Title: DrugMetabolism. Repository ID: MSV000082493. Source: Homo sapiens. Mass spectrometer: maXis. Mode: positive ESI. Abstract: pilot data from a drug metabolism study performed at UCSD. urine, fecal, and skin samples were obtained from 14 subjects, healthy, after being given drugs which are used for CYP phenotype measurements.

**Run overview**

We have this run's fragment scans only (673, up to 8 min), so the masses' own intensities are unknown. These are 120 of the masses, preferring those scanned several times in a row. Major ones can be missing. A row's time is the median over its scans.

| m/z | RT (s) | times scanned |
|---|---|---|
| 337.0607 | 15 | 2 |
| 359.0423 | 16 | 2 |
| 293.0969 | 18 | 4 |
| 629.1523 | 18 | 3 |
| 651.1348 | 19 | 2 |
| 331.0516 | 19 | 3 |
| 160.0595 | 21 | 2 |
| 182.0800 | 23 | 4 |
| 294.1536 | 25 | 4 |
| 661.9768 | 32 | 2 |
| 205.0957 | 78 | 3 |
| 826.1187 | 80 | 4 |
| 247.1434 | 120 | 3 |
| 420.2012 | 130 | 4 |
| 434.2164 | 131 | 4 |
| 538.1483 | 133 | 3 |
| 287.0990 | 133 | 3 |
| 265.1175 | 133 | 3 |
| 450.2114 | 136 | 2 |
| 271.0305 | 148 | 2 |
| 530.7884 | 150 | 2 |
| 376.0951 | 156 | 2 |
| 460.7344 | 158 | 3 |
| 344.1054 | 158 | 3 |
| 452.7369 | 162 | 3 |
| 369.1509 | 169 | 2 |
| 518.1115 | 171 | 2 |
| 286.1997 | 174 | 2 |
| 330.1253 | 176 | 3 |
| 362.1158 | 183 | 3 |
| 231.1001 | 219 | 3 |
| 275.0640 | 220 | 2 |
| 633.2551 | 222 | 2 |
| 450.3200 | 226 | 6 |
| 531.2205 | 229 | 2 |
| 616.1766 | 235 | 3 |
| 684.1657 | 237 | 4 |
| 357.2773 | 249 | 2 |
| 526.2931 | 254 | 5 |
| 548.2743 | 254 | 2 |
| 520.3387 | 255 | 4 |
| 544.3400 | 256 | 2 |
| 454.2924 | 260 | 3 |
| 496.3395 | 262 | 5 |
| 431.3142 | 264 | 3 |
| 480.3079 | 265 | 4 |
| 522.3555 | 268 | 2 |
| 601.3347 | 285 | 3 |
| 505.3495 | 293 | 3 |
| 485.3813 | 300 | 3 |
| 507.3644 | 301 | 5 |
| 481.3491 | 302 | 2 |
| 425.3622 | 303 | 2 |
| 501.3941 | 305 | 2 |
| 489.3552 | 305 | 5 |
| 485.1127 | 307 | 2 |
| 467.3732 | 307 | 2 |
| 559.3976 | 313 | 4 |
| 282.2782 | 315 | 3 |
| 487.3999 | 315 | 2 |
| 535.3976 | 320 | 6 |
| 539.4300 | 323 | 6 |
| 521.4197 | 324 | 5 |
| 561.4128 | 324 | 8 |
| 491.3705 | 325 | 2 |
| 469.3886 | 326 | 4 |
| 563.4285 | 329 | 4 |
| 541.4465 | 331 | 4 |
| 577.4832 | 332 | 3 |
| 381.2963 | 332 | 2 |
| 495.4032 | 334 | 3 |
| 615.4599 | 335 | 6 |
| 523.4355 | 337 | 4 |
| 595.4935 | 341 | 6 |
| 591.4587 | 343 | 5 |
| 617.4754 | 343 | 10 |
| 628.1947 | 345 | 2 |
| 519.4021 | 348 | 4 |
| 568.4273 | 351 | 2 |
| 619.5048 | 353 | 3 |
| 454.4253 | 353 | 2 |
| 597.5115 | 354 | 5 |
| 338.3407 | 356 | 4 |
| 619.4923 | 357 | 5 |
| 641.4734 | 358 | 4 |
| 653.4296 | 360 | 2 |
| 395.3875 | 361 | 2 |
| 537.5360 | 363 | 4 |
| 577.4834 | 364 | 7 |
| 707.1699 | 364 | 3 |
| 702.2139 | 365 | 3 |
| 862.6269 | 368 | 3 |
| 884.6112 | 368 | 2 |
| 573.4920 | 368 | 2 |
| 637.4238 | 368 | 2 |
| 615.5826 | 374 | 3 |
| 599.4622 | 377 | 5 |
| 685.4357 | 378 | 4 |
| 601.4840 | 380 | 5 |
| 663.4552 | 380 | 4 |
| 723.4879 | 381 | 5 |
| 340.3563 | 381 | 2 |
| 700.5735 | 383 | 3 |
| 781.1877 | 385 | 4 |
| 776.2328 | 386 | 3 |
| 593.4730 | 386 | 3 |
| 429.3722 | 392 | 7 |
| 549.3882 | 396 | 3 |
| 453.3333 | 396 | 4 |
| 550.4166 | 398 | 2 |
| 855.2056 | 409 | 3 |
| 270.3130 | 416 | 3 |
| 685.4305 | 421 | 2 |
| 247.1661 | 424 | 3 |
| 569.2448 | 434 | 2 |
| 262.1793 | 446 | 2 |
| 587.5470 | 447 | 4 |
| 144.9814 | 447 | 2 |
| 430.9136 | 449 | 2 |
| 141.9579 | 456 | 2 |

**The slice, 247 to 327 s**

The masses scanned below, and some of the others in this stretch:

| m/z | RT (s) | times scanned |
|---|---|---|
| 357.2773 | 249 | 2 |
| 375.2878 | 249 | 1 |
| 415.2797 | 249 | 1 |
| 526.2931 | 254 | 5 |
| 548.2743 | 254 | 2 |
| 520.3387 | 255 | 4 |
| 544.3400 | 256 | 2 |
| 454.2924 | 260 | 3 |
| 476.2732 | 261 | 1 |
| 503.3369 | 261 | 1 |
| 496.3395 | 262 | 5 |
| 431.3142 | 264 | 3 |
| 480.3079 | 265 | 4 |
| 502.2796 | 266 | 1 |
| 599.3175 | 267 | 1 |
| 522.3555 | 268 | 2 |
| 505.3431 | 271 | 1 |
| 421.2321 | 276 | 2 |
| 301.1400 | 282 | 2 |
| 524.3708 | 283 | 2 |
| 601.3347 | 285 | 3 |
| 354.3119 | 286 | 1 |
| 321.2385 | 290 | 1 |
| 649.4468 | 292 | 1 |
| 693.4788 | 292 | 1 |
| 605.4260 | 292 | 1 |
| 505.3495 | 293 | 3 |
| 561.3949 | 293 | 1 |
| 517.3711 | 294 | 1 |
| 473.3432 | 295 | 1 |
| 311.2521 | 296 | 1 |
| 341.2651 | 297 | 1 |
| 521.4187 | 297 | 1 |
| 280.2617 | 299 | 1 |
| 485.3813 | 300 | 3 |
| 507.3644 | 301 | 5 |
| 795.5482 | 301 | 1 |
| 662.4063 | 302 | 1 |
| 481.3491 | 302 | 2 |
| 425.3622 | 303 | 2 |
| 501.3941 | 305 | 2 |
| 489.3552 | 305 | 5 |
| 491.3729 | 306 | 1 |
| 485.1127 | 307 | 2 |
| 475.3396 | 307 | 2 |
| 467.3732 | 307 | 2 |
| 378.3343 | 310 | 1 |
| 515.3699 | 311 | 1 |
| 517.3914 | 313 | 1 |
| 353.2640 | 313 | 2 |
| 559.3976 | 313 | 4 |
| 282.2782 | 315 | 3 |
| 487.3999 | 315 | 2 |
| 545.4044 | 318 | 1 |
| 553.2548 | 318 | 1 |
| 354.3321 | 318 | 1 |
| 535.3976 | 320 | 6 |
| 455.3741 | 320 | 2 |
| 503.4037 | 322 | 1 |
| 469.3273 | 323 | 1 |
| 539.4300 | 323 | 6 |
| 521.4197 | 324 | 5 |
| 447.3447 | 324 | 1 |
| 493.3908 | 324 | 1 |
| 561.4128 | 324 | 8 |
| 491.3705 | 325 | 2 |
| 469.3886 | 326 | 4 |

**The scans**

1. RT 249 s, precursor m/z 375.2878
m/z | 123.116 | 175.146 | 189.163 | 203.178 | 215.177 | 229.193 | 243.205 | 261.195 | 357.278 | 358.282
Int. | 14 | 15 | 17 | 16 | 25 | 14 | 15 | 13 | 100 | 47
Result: Composition C24H39O3+; not identified further. (p = 1.00). Likely class: Steroids and steroid derivatives.
Peak assignments:
  123.116 C9H15+
  175.146 C13H19+
  189.163 C14H21+ (C10H18O3 lost)
  203.178 C15H23+ (C9H16O3 lost)
  215.177 C16H23+ (C8H16O3 lost)
  229.193 C17H25+ (C7H14O3 lost)
  357.278 C24H37O2+ (H2O lost)

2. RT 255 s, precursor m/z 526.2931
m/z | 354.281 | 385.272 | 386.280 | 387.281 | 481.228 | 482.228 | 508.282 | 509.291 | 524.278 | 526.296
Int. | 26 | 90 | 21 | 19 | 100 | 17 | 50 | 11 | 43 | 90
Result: Lipid: LPE 22:6 (C27H44NO7P, [M+H]+).
Peak assignments:
  385.272 C25H37O3+ (C2H8NO4P lost)
  386.280 C21H41NO3P+ (C6H4O4 lost)
  482.228 C24H37NO7P+ (C3H8 lost)
  508.282 C27H43NO6P+ (H2O lost)
  509.291 C27H44NO6P+•
  526.296 precursor

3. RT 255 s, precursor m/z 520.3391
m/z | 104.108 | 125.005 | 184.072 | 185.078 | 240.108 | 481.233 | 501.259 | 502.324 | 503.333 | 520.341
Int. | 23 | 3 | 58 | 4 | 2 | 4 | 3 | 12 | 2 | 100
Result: lysophosphatidylcholine; LPC 18:2; C26H50NO7P; [M+H]+. Double-bond position and branching are not determined.
Peak assignments:
  104.108 C5H14NO+
  184.072 C5H15NO4P+
  502.324 C26H49NO6P+ (H2O lost)
  520.341 precursor

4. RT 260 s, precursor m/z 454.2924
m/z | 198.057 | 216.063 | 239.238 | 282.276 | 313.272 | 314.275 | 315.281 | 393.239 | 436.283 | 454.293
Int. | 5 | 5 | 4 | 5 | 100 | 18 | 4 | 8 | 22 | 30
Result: Lipid: LPE 16:0 (C21H44NO7P, [M+H]+).
Peak assignments:
  282.276 C18H36NO+ (C3H9O6P lost)
  313.272 C19H37O3+ (C2H8NO4P lost)
  393.239 C19H38O6P+ (C2H7NO lost)
  436.283 C21H43NO6P+ (H2O lost)
  454.293 precursor

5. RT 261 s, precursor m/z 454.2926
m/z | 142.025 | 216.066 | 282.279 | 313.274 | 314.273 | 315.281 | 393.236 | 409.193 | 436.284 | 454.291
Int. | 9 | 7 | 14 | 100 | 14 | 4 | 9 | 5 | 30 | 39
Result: Lipid: LPE 16:0 (C21H44NO7P, [M+H]+). Branching and the place of the chain on the backbone are not determined.
Peak assignments:
  142.025 C2H9NO4P+
  282.279 C18H36NO+ (C3H9O6P lost)
  313.274 C19H37O3+ (C2H8NO4P lost)
  393.236 C19H38O6P+ (C2H7NO lost)
  454.291 precursor

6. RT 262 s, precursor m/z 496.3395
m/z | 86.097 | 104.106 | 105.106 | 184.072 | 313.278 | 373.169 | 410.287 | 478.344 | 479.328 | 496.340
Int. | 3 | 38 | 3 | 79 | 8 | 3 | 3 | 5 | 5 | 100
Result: [M+H]+ of LPC 16:0, C24H50NO7P (rule-based lipid annotation).
Peak assignments:
  86.097 C5H12N+
  104.106 C5H14NO+
  184.072 C5H15NO4P+
  496.340 precursor

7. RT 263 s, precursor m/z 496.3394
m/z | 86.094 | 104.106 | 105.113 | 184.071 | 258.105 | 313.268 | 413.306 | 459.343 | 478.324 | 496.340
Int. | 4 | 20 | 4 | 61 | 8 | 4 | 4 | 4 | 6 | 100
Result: Composition C24H51NO7P+; not identified further. (p = 0.99). Likely class: Glycerophospholipids.
Peak assignments:
  104.106 C5H14NO+
  184.071 C5H15NO4P+
  478.324 C24H49NO6P+ (H2O lost)
  496.340 precursor

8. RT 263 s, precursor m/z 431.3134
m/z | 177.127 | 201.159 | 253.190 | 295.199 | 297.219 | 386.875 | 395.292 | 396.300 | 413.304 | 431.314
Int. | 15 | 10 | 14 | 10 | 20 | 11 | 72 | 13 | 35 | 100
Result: Composition C27H43O4+; not identified further. (p = 0.99).
Peak assignments:
  177.127 C12H17O+
  297.219 C21H29O+ (C6H14O3 lost)
  395.292 C27H39O2+ (2 H2O lost)
  396.300 C27H40O2+•
  413.304 C27H41O3+ (H2O lost)
  431.314 precursor

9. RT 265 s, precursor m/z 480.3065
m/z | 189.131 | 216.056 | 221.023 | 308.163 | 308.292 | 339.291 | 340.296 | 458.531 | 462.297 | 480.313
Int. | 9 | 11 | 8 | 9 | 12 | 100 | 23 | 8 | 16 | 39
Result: lysophosphatidylethanolamine; LPE 18:1; C23H46NO7P; [M+H]+. The chain is known only by its carbons and double bonds.
Peak assignments:
  308.292 C20H38NO+ (C3H9O6P lost)
  462.297 C23H45NO6P+ (H2O lost)

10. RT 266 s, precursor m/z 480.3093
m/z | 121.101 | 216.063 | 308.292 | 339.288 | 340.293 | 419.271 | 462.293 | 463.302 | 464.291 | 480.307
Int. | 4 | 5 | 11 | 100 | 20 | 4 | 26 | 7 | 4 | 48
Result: lysophosphatidylethanolamine; LPE 18:1; C23H46NO7P; [M+H]+.
Peak assignments:
  308.292 C20H38NO+ (C3H9O6P lost)
  339.288 C21H39O3+ (C2H8NO4P lost)
  462.293 C23H45NO6P+ (H2O lost)
  480.307 precursor

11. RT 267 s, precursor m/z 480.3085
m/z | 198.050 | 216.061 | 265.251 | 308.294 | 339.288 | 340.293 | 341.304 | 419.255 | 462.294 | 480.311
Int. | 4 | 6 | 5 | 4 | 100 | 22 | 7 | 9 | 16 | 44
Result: lysophosphatidylethanolamine; LPE 18:1; C23H46NO7P; [M+H]+. The chain is known only by its carbons and double bonds.
Peak assignments:
  216.061 C5H15NO6P+
  265.251 C18H33O+
  339.288 C21H39O3+ (C2H8NO4P lost)
  341.304 C21H41O3+ (C2H6NO4P lost)
  419.255 C21H40O6P+ (C2H7NO lost)
  462.294 C23H45NO6P+ (H2O lost)
  480.311 precursor

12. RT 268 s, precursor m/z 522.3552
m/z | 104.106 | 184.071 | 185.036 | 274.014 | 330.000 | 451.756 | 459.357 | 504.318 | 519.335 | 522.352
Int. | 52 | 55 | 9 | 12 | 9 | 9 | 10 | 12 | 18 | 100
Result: Level 3: LPC 18:1 | C26H52NO7P | [M+H]+.
Peak assignments:
  104.106 C5H14NO+
  184.071 C5H15NO4P+
  185.036 C8H10O3P+
  522.352 precursor

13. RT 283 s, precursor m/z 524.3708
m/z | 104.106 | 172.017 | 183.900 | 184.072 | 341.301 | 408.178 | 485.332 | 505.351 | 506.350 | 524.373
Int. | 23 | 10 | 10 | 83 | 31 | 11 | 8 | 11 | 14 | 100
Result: Level 3: LPC 18:0 | C26H54NO7P | [M+H]+. The spectrum gives chain length, not branching or attachment site.
Peak assignments:
  104.106 C5H14NO+
  184.072 C5H15NO4P+
  341.301 C21H41O3+ (C5H14NO4P lost)
  524.373 precursor

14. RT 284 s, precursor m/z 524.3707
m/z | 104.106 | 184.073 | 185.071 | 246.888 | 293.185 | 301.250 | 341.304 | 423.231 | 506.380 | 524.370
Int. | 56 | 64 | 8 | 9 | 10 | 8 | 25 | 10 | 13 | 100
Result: [M+H]+ of LPC 18:0, C26H54NO7P (rule-based lipid annotation).
Peak assignments:
  104.106 C5H14NO+
  184.073 C5H15NO4P+
  293.185 C14H30O4P+
  341.304 C21H41O3+ (C5H14NO4P lost)
  524.370 precursor

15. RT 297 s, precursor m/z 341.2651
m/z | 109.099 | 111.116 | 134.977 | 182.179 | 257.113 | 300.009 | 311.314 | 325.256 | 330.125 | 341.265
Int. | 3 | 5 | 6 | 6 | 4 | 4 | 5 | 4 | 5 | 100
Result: Composition C18H38NaO4+; not identified further. This ion alone may not settle the call.

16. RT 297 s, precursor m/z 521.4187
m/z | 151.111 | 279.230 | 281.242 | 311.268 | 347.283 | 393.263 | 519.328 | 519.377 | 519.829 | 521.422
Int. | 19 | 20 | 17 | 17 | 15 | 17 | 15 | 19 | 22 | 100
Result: Best ion formula, uncertain: C32H57O5+. A better scan would help confirm this. Much of the strong signal is not assigned to this ion.

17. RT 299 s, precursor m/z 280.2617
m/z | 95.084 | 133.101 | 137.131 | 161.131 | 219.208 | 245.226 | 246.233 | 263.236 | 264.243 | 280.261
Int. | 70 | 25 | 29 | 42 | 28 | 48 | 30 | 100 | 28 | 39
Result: Probably FA 18:2 amide, C18H33NO, as [M+H]+. (p = 0.80).
Peak assignments:
  95.084 C7H11+ (C11H23NO lost)
  133.101 C10H13+
  137.131 C10H17+ (C8H17NO lost)
  245.226 C18H29+ (H2O + NH3 lost)
  246.233 C18H30+•
  263.236 C18H31O+ (NH3 lost)
  280.261 precursor

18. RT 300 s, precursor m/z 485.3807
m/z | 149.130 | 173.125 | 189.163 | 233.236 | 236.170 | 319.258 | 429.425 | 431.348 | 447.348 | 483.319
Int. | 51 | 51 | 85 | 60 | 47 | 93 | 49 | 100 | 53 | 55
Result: Best ion formula, uncertain: C28H53O6+. Much of the strong signal is not assigned to this ion.

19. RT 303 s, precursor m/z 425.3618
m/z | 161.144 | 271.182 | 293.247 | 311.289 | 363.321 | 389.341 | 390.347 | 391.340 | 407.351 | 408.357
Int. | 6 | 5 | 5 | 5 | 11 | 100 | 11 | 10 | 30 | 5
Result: C26H49O4+; most likely C26H48O4 as [M+H]+. No structure assigned. (p = 0.77).
Peak assignments:
  293.247 C19H33O2+ (C7H16O2 lost)
  389.341 C26H45O2+ (2 H2O lost)
  407.351 C26H47O3+ (H2O lost)

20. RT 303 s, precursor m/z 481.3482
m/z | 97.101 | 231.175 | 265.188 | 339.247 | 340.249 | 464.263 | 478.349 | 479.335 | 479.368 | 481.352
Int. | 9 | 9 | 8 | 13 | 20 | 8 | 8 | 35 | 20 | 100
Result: Small ions: 97.101 C7H13+.

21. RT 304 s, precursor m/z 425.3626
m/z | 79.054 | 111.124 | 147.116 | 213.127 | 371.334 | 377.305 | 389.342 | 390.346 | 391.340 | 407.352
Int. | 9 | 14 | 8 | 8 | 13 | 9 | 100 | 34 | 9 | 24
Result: Best ion formula, uncertain: C26H49O4+. (p = 0.77). Likely class: Fatty Acyls.
Peak assignments:
  79.054 C6H7+
  147.116 C11H15+
  377.305 C24H41O3+
  389.342 C26H45O2+ (2 H2O lost)
  407.352 C26H47O3+ (H2O lost)

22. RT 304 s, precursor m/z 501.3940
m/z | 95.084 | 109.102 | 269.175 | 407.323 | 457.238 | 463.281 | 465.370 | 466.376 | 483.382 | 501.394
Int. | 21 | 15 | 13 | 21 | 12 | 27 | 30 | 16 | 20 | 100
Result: Best ion formula, uncertain: C32H53O4+.

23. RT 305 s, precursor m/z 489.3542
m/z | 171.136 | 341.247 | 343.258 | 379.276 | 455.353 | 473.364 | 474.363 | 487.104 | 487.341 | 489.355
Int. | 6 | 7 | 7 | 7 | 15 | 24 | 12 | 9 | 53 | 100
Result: Composition C30H49O5+; not identified further. A better scan would help confirm this.

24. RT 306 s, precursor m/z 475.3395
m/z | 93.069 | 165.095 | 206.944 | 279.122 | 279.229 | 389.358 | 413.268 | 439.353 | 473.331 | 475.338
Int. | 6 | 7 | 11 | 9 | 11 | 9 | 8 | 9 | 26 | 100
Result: Best ion formula, uncertain: C27H48NaO5+. This ion alone may not settle the call.

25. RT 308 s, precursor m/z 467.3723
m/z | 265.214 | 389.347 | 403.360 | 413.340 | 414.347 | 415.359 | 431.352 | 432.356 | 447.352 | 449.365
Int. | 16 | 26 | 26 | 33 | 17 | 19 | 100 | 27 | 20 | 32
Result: Best ion formula, uncertain: C28H51O5+.

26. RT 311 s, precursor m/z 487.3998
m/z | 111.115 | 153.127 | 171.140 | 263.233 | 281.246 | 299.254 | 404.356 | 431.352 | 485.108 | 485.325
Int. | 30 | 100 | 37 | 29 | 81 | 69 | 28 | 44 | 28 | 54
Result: Best ion formula, uncertain: C28H55O6+. A better scan would help confirm this.

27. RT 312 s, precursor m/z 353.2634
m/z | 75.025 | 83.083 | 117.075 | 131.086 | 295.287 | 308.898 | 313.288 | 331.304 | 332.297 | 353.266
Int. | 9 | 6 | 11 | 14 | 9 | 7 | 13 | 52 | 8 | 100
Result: Best ion formula, uncertain: C19H38NaO4+. This ion alone may not settle the call.

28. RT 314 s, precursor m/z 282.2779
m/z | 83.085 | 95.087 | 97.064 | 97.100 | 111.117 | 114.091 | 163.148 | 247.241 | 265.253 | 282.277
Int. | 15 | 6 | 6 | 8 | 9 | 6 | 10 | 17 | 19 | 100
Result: Probably FA 18:1 amide, C18H35NO, as [M+H]+. (p = 0.87).
Peak assignments:
  83.085 C6H11+ (C12H25NO lost)
  97.064 C6H9O+ (C12H27N lost)
  97.100 C7H13+ (C11H23NO lost)
  111.117 C8H15+ (C10H21NO lost)
  114.091 C6H12NO+ (C12H24 lost)
  247.241 C18H31+ (H2O + NH3 lost)
  265.253 C18H33O+ (NH3 lost)
  282.277 precursor

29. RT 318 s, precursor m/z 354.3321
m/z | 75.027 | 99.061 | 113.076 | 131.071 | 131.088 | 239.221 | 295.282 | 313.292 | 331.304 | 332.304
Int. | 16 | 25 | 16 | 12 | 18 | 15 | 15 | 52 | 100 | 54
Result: Composition C22H44NO2+; not identified further. A better scan would help confirm this. Much of the strong signal is not assigned to this ion.

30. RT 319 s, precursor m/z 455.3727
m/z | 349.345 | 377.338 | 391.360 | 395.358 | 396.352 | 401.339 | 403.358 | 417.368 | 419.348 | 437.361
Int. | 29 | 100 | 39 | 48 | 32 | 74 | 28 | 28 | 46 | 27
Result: Best ion formula, uncertain: C27H51O5+. A better scan would help confirm this.

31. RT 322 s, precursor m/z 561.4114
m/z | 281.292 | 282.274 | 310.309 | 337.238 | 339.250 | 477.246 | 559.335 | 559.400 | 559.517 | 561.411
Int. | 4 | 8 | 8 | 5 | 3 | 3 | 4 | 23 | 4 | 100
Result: Best ion formula, uncertain: C32H58NaO6+. A better scan would help confirm this.

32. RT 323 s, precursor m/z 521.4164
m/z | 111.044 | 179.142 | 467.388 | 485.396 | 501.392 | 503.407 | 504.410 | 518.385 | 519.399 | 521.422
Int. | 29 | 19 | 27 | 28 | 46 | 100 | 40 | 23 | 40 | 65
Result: Neutral losses: H2O to 503.407, 2 H2O to 485.396.

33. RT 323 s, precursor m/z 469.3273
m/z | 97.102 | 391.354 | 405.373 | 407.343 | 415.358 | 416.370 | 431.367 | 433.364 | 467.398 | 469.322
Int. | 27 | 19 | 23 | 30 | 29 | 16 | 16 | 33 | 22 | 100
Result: Small ions: 97.102 C7H13+.

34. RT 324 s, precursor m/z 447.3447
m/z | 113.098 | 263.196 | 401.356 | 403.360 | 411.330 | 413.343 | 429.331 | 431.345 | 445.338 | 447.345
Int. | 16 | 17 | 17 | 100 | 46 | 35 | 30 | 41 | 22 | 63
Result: Best ion formula, uncertain: C28H47O4+.

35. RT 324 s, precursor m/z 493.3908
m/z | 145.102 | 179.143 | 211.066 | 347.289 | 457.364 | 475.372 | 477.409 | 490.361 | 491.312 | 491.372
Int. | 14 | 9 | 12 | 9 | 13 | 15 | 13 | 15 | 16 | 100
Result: Best ion formula, uncertain: C30H53O5+. A better scan would help confirm this.

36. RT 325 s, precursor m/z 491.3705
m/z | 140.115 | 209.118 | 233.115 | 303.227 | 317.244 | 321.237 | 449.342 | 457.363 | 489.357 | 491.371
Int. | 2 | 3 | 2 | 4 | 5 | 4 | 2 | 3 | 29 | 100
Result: Best ion formula, uncertain: C28H52NaO5+. This ion alone may not settle the call.

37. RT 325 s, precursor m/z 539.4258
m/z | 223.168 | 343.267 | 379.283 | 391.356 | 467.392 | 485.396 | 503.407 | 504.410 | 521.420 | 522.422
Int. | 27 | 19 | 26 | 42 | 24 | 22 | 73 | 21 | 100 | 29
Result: Best ion formula, uncertain: C32H59O6+. (p = 0.77).
Peak assignments:
  223.168 C14H23O2+
  379.283 C23H39O4+ (C9H20O2 lost)
  391.356 C26H47O2+ (C6H12O4 lost)
  485.396 C32H53O3+ (3 H2O lost)
  503.407 C32H55O4+ (2 H2O lost)
  521.420 C32H57O5+ (H2O lost)
Structure candidates for C32H58O6 [M+H]+, most likely first:
  13,20-dioxodotriacontanedioic acid, O=C(O)CCCCCCCCCCCC(=O)CCCCCCC(=O)CCCCCCCCCCCC(=O)O: 0.10
  other: 0.90

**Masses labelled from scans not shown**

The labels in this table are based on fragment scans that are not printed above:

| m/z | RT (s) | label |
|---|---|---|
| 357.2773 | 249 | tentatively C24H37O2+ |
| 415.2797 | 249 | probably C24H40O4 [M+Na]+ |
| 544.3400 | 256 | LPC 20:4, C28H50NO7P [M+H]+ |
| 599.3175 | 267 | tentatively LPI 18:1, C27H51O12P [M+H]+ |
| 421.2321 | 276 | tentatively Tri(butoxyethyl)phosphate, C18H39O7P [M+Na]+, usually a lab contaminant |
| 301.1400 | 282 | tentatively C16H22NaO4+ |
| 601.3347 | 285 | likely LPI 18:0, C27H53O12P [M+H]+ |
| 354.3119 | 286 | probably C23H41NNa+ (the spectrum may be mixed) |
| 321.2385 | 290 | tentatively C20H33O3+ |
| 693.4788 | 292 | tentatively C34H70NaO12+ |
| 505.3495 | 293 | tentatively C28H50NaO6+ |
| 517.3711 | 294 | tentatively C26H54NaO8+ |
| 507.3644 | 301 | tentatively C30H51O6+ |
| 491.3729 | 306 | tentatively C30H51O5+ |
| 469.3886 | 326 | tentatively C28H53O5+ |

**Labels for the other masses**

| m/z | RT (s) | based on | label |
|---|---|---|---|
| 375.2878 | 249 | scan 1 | C24H39O3+ |
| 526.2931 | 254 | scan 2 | LPE 22:6, C27H44NO7P [M+H]+ |
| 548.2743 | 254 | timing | probably [M+Na]+ of the molecule that gives 526.2931 (LPE 22:6) |
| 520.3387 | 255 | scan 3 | LPC 18:2, C26H50NO7P [M+H]+ |
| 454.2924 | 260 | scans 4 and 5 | LPE 16:0, C21H44NO7P [M+H]+ |
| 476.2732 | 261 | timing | probably [M+Na]+ of the molecule that gives 454.2924 (LPE 16:0) |
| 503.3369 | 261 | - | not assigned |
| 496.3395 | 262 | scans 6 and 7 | LPC 16:0, C24H50NO7P [M+H]+ |
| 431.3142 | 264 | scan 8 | C27H43O4+ |
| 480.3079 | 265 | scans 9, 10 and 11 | LPE 18:1, C23H46NO7P [M+H]+ |
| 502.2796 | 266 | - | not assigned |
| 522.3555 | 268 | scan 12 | LPC 18:1, C26H52NO7P [M+H]+ |
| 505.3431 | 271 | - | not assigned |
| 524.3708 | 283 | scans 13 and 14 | LPC 18:0, C26H54NO7P [M+H]+ |
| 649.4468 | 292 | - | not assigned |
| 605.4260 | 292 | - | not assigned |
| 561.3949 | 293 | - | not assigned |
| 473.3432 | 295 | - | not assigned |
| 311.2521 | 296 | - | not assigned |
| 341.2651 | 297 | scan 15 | probably C18H38NaO4+ |
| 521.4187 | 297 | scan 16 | tentatively C32H57O5+ (the spectrum may be mixed) |
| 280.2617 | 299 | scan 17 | likely FA 18:2 amide, C18H33NO [M+H]+ |
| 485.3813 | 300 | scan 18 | tentatively C28H53O6+ (the spectrum may be mixed) |
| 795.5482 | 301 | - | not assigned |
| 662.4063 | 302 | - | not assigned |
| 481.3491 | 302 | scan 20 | not assigned |
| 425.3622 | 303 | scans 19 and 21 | probably C26H48O4 [M+H]+ |
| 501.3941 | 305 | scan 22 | tentatively C32H53O4+ |
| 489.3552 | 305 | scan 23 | probably C30H49O5+ |
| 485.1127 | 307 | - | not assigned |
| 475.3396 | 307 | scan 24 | tentatively C27H48NaO5+ |
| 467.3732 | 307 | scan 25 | tentatively C28H51O5+ |
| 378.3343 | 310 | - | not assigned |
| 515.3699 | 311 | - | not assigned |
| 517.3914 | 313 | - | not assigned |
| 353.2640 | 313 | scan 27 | tentatively C19H38NaO4+ |
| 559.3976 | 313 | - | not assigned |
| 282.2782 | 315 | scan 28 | likely FA 18:1 amide, C18H35NO [M+H]+, usually a lab contaminant |
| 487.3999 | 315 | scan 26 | tentatively C28H55O6+ |
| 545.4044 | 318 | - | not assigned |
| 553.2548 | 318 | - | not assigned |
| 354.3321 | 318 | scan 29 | probably C22H44NO2+ (the spectrum may be mixed) |
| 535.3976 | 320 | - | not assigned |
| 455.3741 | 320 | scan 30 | tentatively C27H51O5+ |
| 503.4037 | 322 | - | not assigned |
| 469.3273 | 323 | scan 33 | not assigned |
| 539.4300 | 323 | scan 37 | tentatively C32H59O6+ |
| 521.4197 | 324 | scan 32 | not assigned |
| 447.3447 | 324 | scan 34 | tentatively C28H47O4+ |
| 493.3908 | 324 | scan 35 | tentatively C30H53O5+ |
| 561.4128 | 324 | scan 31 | tentatively C32H58NaO6+ |
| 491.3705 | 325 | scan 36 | tentatively C28H52NaO5+ |

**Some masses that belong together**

- At 254 s, 2 masses probably come from one molecule, LPE 22:6 (C27H44NO7P): 526.2931 [M+H]+ and 548.2743 [M+Na]+.
- At 260 s, 2 masses probably come from one molecule, LPE 16:0 (C21H44NO7P): 454.2924 [M+H]+ and 476.2732 [M+Na]+.